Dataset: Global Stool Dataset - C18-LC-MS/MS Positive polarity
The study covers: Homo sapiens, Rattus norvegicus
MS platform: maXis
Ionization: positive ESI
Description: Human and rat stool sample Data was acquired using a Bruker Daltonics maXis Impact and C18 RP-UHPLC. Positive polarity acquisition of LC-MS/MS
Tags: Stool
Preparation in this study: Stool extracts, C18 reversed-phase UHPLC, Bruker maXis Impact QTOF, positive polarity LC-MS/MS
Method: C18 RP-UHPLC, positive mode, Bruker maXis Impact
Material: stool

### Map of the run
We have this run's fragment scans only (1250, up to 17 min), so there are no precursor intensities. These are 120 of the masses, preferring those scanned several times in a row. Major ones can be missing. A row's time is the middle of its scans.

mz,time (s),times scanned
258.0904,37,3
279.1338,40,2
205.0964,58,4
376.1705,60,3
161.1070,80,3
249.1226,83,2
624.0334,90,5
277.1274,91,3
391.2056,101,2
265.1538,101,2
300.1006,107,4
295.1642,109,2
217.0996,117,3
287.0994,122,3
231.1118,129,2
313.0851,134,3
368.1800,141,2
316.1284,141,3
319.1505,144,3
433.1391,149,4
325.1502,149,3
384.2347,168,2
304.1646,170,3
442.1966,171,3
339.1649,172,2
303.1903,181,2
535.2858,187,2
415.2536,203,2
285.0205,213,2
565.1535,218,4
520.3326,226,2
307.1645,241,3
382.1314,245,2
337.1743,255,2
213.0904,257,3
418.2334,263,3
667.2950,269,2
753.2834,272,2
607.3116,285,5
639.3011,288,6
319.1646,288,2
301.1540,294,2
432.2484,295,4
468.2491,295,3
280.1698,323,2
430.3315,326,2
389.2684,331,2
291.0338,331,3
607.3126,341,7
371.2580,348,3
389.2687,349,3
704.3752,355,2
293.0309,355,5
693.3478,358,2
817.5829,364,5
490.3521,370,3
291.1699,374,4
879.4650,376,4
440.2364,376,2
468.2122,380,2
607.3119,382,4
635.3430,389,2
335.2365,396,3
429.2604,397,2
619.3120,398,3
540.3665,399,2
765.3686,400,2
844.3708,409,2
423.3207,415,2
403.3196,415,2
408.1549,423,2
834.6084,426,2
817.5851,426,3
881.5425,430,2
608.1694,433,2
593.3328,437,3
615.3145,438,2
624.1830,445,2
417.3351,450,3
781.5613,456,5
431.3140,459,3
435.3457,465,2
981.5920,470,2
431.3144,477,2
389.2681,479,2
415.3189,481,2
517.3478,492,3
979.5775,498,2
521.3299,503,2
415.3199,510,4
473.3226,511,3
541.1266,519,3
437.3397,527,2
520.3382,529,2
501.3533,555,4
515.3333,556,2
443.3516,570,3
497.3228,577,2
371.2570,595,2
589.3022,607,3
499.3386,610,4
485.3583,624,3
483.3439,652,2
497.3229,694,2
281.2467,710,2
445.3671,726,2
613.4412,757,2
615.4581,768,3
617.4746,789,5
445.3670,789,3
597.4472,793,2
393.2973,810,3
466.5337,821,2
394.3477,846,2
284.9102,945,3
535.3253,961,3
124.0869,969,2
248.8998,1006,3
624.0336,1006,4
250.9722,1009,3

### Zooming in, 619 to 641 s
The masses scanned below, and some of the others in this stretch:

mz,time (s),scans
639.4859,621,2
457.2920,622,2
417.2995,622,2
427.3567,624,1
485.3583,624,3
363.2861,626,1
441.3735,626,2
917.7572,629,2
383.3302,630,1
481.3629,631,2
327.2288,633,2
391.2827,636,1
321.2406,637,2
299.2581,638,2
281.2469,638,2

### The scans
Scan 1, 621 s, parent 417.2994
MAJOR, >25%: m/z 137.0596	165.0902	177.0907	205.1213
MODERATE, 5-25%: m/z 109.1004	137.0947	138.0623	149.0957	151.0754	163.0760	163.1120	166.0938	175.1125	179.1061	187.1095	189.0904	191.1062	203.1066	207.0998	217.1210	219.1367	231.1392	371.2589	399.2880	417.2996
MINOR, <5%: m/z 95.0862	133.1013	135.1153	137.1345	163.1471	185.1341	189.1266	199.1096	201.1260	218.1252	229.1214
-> Ion formula probably C26H41O4+. (p = 0.76).
Annotated peaks: 95.0862 C7H11+; 109.1004 C8H13+; 137.0596 C8H9O2+; 137.0947 C9H13O+; 149.0957 C10H13O+; 151.0754 C9H11O2+; 163.0760 C10H11O2+; 163.1120 C11H15O+; 165.0902 C10H13O2+; 177.0907 C11H13O2+; 179.1061 C11H15O2+; 189.0904 C12H13O2+; 189.1266 C13H17O+; 191.1062 C12H15O2+; 201.1260 C14H17O+; 203.1066 C13H15O2+; 205.1213 C13H17O2+; 207.0998 C12H15O3+; 217.1210 C14H17O2+; 219.1367 C14H19O2+; 371.2589 C24H35O3+; 399.2880 C26H39O3+; 417.2996 precursor

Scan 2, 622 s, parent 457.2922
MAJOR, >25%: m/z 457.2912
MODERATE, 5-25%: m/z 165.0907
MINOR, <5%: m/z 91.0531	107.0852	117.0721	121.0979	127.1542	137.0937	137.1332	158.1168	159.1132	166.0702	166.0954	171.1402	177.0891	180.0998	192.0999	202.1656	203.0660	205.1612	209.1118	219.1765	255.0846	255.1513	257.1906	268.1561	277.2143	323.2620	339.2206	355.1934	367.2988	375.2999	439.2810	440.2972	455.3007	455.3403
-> Precursor loses H2O to 439.2810. Low-mass fragments fit 137.1332 C10H17+, 107.0852 C8H11+.

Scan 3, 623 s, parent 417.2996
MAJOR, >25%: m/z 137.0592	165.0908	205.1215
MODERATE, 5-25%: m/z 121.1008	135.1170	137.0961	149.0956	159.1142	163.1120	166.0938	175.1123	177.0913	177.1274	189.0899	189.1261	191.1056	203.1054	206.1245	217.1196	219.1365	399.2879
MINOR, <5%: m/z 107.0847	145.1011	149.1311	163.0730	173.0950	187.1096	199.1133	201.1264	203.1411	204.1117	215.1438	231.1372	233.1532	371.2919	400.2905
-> Composition C26H41O4+; not identified further. (p = 1.00).
Annotated peaks: 107.0847 C8H11+; 121.1008 C9H13+; 135.1170 C10H15+; 137.0592 C8H9O2+; 137.0961 C9H13O+; 145.1011 C11H13+; 149.0956 C10H13O+; 149.1311 C11H17+; 163.1120 C11H15O+; 165.0908 C10H13O2+; 175.1123 C12H15O+; 177.0913 C11H13O2+; 177.1274 C12H17O+; 189.0899 C12H13O2+; 189.1261 C13H17O+; 191.1056 C12H15O2+; 201.1264 C14H17O+; 203.1054 C13H15O2+; 205.1215 C13H17O2+; 215.1438 C15H19O+; 219.1365 C14H19O2+; 231.1372 C15H19O2+; 233.1532 C15H21O2+; 371.2919 C25H39O2+; 399.2879 C26H39O3+

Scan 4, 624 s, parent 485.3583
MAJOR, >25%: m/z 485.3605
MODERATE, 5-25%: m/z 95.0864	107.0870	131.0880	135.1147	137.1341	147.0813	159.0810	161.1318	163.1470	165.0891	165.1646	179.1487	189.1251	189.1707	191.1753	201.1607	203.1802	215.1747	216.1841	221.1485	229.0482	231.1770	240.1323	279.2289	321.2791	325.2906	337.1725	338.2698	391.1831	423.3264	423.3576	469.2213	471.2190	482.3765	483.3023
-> Ion formula probably C31H49O4+. This scan alone may not settle the call.

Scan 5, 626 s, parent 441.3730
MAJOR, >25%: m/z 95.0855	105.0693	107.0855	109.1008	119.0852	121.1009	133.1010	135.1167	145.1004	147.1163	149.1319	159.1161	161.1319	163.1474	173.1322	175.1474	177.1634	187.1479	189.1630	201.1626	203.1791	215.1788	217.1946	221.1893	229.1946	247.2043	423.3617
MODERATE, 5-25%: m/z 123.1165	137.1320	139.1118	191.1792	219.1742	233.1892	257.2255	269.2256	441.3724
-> [M+H]+, C30H48O2, CC1(C)C=CC2(C)CCC3(C)C(=CCC4C5(C)CCC(O)C(C)(CO)C5CCC43C)C2C1, Soyaspongenol C [level 2] No standard was run, so an isomer is possible.
Annotated peaks: 95.0855 C7H11+; 105.0693 C8H9+; 107.0855 C8H11+; 109.1008 C8H13+; 119.0852 C9H11+; 121.1009 C9H13+; 123.1165 C9H15+; 133.1010 C10H13+; 135.1167 C10H15+; 137.1320 C10H17+; 145.1004 C11H13+; 147.1163 C11H15+; 149.1319 C11H17+; 159.1161 C12H15+; 161.1319 C12H17+; 163.1474 C12H19+; 173.1322 C13H17+; 175.1474 C13H19+; 177.1634 C13H21+; 187.1479 C14H19+; 189.1630 C14H21+; 191.1792 C14H23+; 201.1626 C15H21+; 203.1791 C15H23+; 215.1788 C16H23+; 217.1946 C16H25+; 219.1742 C15H23O+; 221.1893 C15H25O+; 229.1946 C17H25+; 233.1892 C16H25O+; 247.2043 C17H27O+; 257.2255 C19H29+; 269.2256 C20H29+; 423.3617 C30H47O+; 441.3724 precursor

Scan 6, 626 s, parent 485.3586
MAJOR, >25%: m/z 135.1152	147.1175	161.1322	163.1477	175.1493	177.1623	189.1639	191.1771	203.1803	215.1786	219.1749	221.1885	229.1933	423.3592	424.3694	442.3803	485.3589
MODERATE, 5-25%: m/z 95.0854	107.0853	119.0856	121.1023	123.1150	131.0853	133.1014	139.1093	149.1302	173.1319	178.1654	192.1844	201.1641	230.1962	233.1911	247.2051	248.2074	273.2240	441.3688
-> Ion formula probably C31H49O4+. This scan alone may not settle the call. (p = 0.70).
Annotated peaks: 95.0854 C7H11+; 107.0853 C8H11+; 119.0856 C9H11+; 131.0853 C10H11+; 133.1014 C10H13+; 147.1175 C11H15+; 161.1322 C12H17+; 163.1477 C12H19+; 173.1319 C13H17+; 177.1623 C13H21+; 189.1639 C14H21+; 201.1641 C15H21+; 215.1786 C16H23+; 219.1749 C15H23O+; 221.1885 C15H25O+; 229.1933 C17H25+; 247.2051 C17H27O+; 423.3592 C30H47O+; 424.3694 C30H48O+•; 441.3688 C30H49O2+; 485.3589 precursor

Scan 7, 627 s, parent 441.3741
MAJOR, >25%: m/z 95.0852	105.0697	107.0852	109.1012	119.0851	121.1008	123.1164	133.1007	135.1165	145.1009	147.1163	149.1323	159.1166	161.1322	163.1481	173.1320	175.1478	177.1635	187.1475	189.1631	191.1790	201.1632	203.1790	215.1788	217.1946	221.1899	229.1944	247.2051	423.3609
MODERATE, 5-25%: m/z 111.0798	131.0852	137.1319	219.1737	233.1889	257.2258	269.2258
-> Putatively Soyaspongenol C (C30H48O2, [M+H]+): C12CC=C3C4CC(C)(C)C=CC4(C)CCC3(C)C1(C)CCC1C(C)(CO)C(O)CCC12C.
Annotated peaks: 95.0852 C7H11+; 105.0697 C8H9+; 107.0852 C8H11+; 109.1012 C8H13+; 111.0798 C7H11O+; 119.0851 C9H11+; 121.1008 C9H13+; 123.1164 C9H15+; 131.0852 C10H11+; 133.1007 C10H13+; 135.1165 C10H15+; 137.1319 C10H17+; 145.1009 C11H13+; 147.1163 C11H15+; 149.1323 C11H17+; 159.1166 C12H15+; 161.1322 C12H17+; 163.1481 C12H19+; 173.1320 C13H17+; 175.1478 C13H19+; 177.1635 C13H21+; 187.1475 C14H19+; 189.1631 C14H21+; 191.1790 C14H23+; 201.1632 C15H21+; 203.1790 C15H23+; 215.1788 C16H23+; 217.1946 C16H25+; 219.1737 C15H23O+; 221.1899 C15H25O+; 229.1944 C17H25+; 233.1889 C16H25O+; 247.2051 C17H27O+; 257.2258 C19H29+; 269.2258 C20H29+; 423.3609 C30H47O+

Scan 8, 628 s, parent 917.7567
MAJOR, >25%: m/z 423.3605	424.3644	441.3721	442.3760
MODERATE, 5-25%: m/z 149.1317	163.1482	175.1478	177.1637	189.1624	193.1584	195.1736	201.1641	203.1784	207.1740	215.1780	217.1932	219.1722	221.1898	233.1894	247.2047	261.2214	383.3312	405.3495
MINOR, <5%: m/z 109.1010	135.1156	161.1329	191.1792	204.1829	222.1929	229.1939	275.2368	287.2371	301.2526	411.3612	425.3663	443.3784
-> Composition C60H101O6+; not identified further. (p = 0.97).
Annotated peaks: 109.1010 C8H13+; 135.1156 C10H15+; 149.1317 C11H17+; 163.1482 C12H19+; 175.1478 C13H19+; 177.1637 C13H21+; 189.1624 C14H21+; 191.1792 C14H23+; 193.1584 C13H21O+; 195.1736 C13H23O+; 201.1641 C15H21+; 203.1784 C15H23+; 207.1740 C14H23O+; 215.1780 C16H23+; 217.1932 C16H25+; 219.1722 C15H23O+; 221.1898 C15H25O+; 229.1939 C17H25+; 233.1894 C16H25O+; 247.2047 C17H27O+; 261.2214 C18H29O+; 275.2368 C19H31O+; 287.2371 C20H31O+; 301.2526 C21H33O+; 383.3312 C27H43O+; 405.3495 C30H45+; 411.3612 C29H47O+; 423.3605 C30H47O+; 441.3721 C30H49O2+

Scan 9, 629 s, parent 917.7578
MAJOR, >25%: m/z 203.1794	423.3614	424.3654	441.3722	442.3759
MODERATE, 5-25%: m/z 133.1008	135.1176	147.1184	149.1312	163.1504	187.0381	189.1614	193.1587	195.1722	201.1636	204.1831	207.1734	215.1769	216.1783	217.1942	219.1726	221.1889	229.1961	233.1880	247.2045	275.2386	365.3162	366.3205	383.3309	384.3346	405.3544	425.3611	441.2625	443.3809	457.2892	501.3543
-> Composition C60H101O6+; not identified further. (p = 0.97).
Annotated peaks: 133.1008 C10H13+; 149.1312 C11H17+; 187.0381 C11H7O3+; 193.1587 C13H21O+; 201.1636 C15H21+; 203.1794 C15H23+; 207.1734 C14H23O+; 217.1942 C16H25+; 219.1726 C15H23O+; 221.1889 C15H25O+; 233.1880 C16H25O+; 247.2045 C17H27O+; 383.3309 C27H43O+; 405.3544 C23H49O5+; 423.3614 C30H47O+; 425.3611 C26H49O4+; 441.2625 C27H37O5+; 441.3722 C30H49O2+; 457.2892 C35H37+; 501.3543 C31H49O5+

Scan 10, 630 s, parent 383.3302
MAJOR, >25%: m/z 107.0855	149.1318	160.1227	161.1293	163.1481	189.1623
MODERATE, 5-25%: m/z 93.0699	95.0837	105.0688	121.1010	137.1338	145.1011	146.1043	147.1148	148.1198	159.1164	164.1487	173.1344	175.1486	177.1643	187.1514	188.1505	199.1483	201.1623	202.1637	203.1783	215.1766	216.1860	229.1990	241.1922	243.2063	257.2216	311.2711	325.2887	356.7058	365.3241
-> Composition C27H43O+; not identified further. (p = 0.98).
Structure candidates, most likely first: CC(CC=CC(C)(O)C=O)C1CCC2C3CCC4CCCCC4(C)C3CCC12C as [M+H-H2O]+: 0.06; 7-dehydrodesmosterol, CC(C)=CCCC(C)C1CCC2C3=CC=C4CC(O)CCC4(C)C3CCC21C as [M+H]+: 0.05; CC(C=CC(=O)C(C)(C)O)C1CCC2C3CCC4CCCCC4(C)C3CCC12C as [M+H-H2O]+: 0.03; not listed: 0.86
Annotated peaks: 93.0699 C7H9+; 105.0688 C8H9+; 107.0855 C8H11+; 121.1010 C9H13+; 145.1011 C11H13+; 149.1318 C11H17+; 159.1164 C12H15+; 163.1481 C12H19+; 175.1486 C13H19+; 177.1643 C13H21+; 189.1623 C14H21+; 199.1483 C15H19+; 201.1623 C15H21+; 203.1783 C15H23+; 216.1860 C16H24+•; 311.2711 C23H35+; 325.2887 C24H37+

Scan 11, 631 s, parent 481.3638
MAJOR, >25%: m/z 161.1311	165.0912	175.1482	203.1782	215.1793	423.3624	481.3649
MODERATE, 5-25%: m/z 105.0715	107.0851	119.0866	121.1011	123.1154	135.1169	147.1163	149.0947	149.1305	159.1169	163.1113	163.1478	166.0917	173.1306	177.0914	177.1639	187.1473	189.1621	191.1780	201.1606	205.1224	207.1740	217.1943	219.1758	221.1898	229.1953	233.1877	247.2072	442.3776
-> C30H50NaO3+; most likely C30H50O3 as [M+Na]+. No structure assigned. This scan alone may not settle the call. (p = 0.76).
Annotated peaks: 107.0851 C8H11+; 121.1011 C9H13+; 123.1154 C9H15+; 135.1169 C10H15+; 147.1163 C11H15+; 149.0947 C10H13O+; 159.1169 C12H15+; 161.1311 C12H17+; 163.1113 C11H15O+; 163.1478 C12H19+; 165.0912 C10H13O2+; 175.1482 C13H19+; 177.0914 C11H13O2+; 177.1639 C13H21+; 187.1473 C14H19+; 191.1780 C14H23+; 203.1782 C15H23+; 205.1224 C13H17O2+; 207.1740 C14H23O+; 215.1793 C16H23+; 217.1943 C16H25+; 221.1898 C15H25O+; 229.1953 C17H25+; 423.3624 C30H47O+; 481.3649 precursor

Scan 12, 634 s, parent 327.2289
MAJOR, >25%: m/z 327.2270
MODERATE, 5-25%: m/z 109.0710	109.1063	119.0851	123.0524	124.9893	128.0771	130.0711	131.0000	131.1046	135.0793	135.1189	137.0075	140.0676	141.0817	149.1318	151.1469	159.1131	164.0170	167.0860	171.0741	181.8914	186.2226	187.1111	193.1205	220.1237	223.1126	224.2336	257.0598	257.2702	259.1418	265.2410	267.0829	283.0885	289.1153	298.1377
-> Ion formula probably C20H32NaO2+. This scan alone may not settle the call.

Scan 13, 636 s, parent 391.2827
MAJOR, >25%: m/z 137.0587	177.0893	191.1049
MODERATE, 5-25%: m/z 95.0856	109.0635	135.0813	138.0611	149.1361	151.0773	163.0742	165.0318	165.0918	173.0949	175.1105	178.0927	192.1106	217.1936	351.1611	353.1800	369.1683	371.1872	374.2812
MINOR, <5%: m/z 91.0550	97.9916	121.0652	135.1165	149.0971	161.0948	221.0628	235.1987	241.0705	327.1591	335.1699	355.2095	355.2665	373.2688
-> C24H39O4+; most likely C24H38O4 as [M+H]+. No structure assigned. (p = 0.77).
Annotated peaks: 95.0856 C7H11+; 109.0635 C7H9O+; 135.1165 C10H15+; 137.0587 C8H9O2+; 161.0948 C11H13O+; 163.0742 C10H11O2+; 173.0949 C12H13O+; 175.1105 C12H15O+; 177.0893 C11H13O2+; 191.1049 C12H15O2+; 217.1936 C16H25+

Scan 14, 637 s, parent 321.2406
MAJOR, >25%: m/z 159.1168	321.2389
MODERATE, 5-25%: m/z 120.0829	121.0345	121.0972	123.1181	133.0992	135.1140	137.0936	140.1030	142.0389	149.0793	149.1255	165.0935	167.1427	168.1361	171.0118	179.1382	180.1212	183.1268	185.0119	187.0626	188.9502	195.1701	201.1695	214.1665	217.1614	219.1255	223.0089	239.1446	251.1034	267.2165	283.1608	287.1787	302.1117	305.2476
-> Ion formula probably C20H33O3+. This scan alone may not settle the call.

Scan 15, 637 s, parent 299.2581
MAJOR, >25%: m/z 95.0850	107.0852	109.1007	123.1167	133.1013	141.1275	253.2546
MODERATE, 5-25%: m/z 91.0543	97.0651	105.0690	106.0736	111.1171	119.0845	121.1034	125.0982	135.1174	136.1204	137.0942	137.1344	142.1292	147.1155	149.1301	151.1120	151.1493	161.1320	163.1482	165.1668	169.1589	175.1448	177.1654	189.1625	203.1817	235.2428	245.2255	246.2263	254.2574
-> Ion formula probably C18H35O3+. (p = 0.90). Likely class: Fatty Acyls.
Annotated peaks: 91.0543 C7H7+; 95.0850 C7H11+; 97.0651 C6H9O+; 105.0690 C8H9+; 107.0852 C8H11+; 109.1007 C8H13+; 111.1171 C8H15+; 119.0845 C9H11+; 123.1167 C9H15+; 133.1013 C10H13+; 135.1174 C10H15+; 141.1275 C9H17O+; 147.1155 C11H15+; 151.1120 C10H15O+; 161.1320 C12H17+; 163.1482 C12H19+; 169.1589 C11H21O+; 235.2428 C17H31+; 245.2255 C18H29+

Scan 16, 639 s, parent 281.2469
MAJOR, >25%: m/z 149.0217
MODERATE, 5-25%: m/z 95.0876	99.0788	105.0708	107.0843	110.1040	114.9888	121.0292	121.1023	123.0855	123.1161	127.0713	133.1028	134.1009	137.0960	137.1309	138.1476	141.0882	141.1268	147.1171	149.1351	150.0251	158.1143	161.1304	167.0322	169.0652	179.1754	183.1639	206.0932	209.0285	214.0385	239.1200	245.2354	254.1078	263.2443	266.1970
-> Ion formula probably C18H33O2+. Some main peaks are unassigned, so the spectrum may be mixed.

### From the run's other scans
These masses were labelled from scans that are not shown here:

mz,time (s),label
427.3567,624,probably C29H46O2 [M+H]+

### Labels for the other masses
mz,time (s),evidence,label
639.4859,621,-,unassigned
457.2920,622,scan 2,unassigned
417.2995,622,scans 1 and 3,tentatively C26H41O4+
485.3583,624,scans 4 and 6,tentatively C31H49O4+
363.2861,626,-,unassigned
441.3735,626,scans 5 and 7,"putatively Soyaspongenol C, C30H48O2 [M+H]+"
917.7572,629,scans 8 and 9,C60H101O6+
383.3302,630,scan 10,C27H43O+
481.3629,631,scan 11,probably C30H50O3 [M+Na]+
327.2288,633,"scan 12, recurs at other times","tentatively C20H32NaO2+ (perhaps background, or a peak's tail)"
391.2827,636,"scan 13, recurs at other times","probably C24H38O4 [M+H]+ (perhaps background, or a peak's tail)"
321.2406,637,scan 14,tentatively C20H33O3+
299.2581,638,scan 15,tentatively C18H35O3+
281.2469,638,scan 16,tentatively C18H33O2+ (the spectrum may be mixed)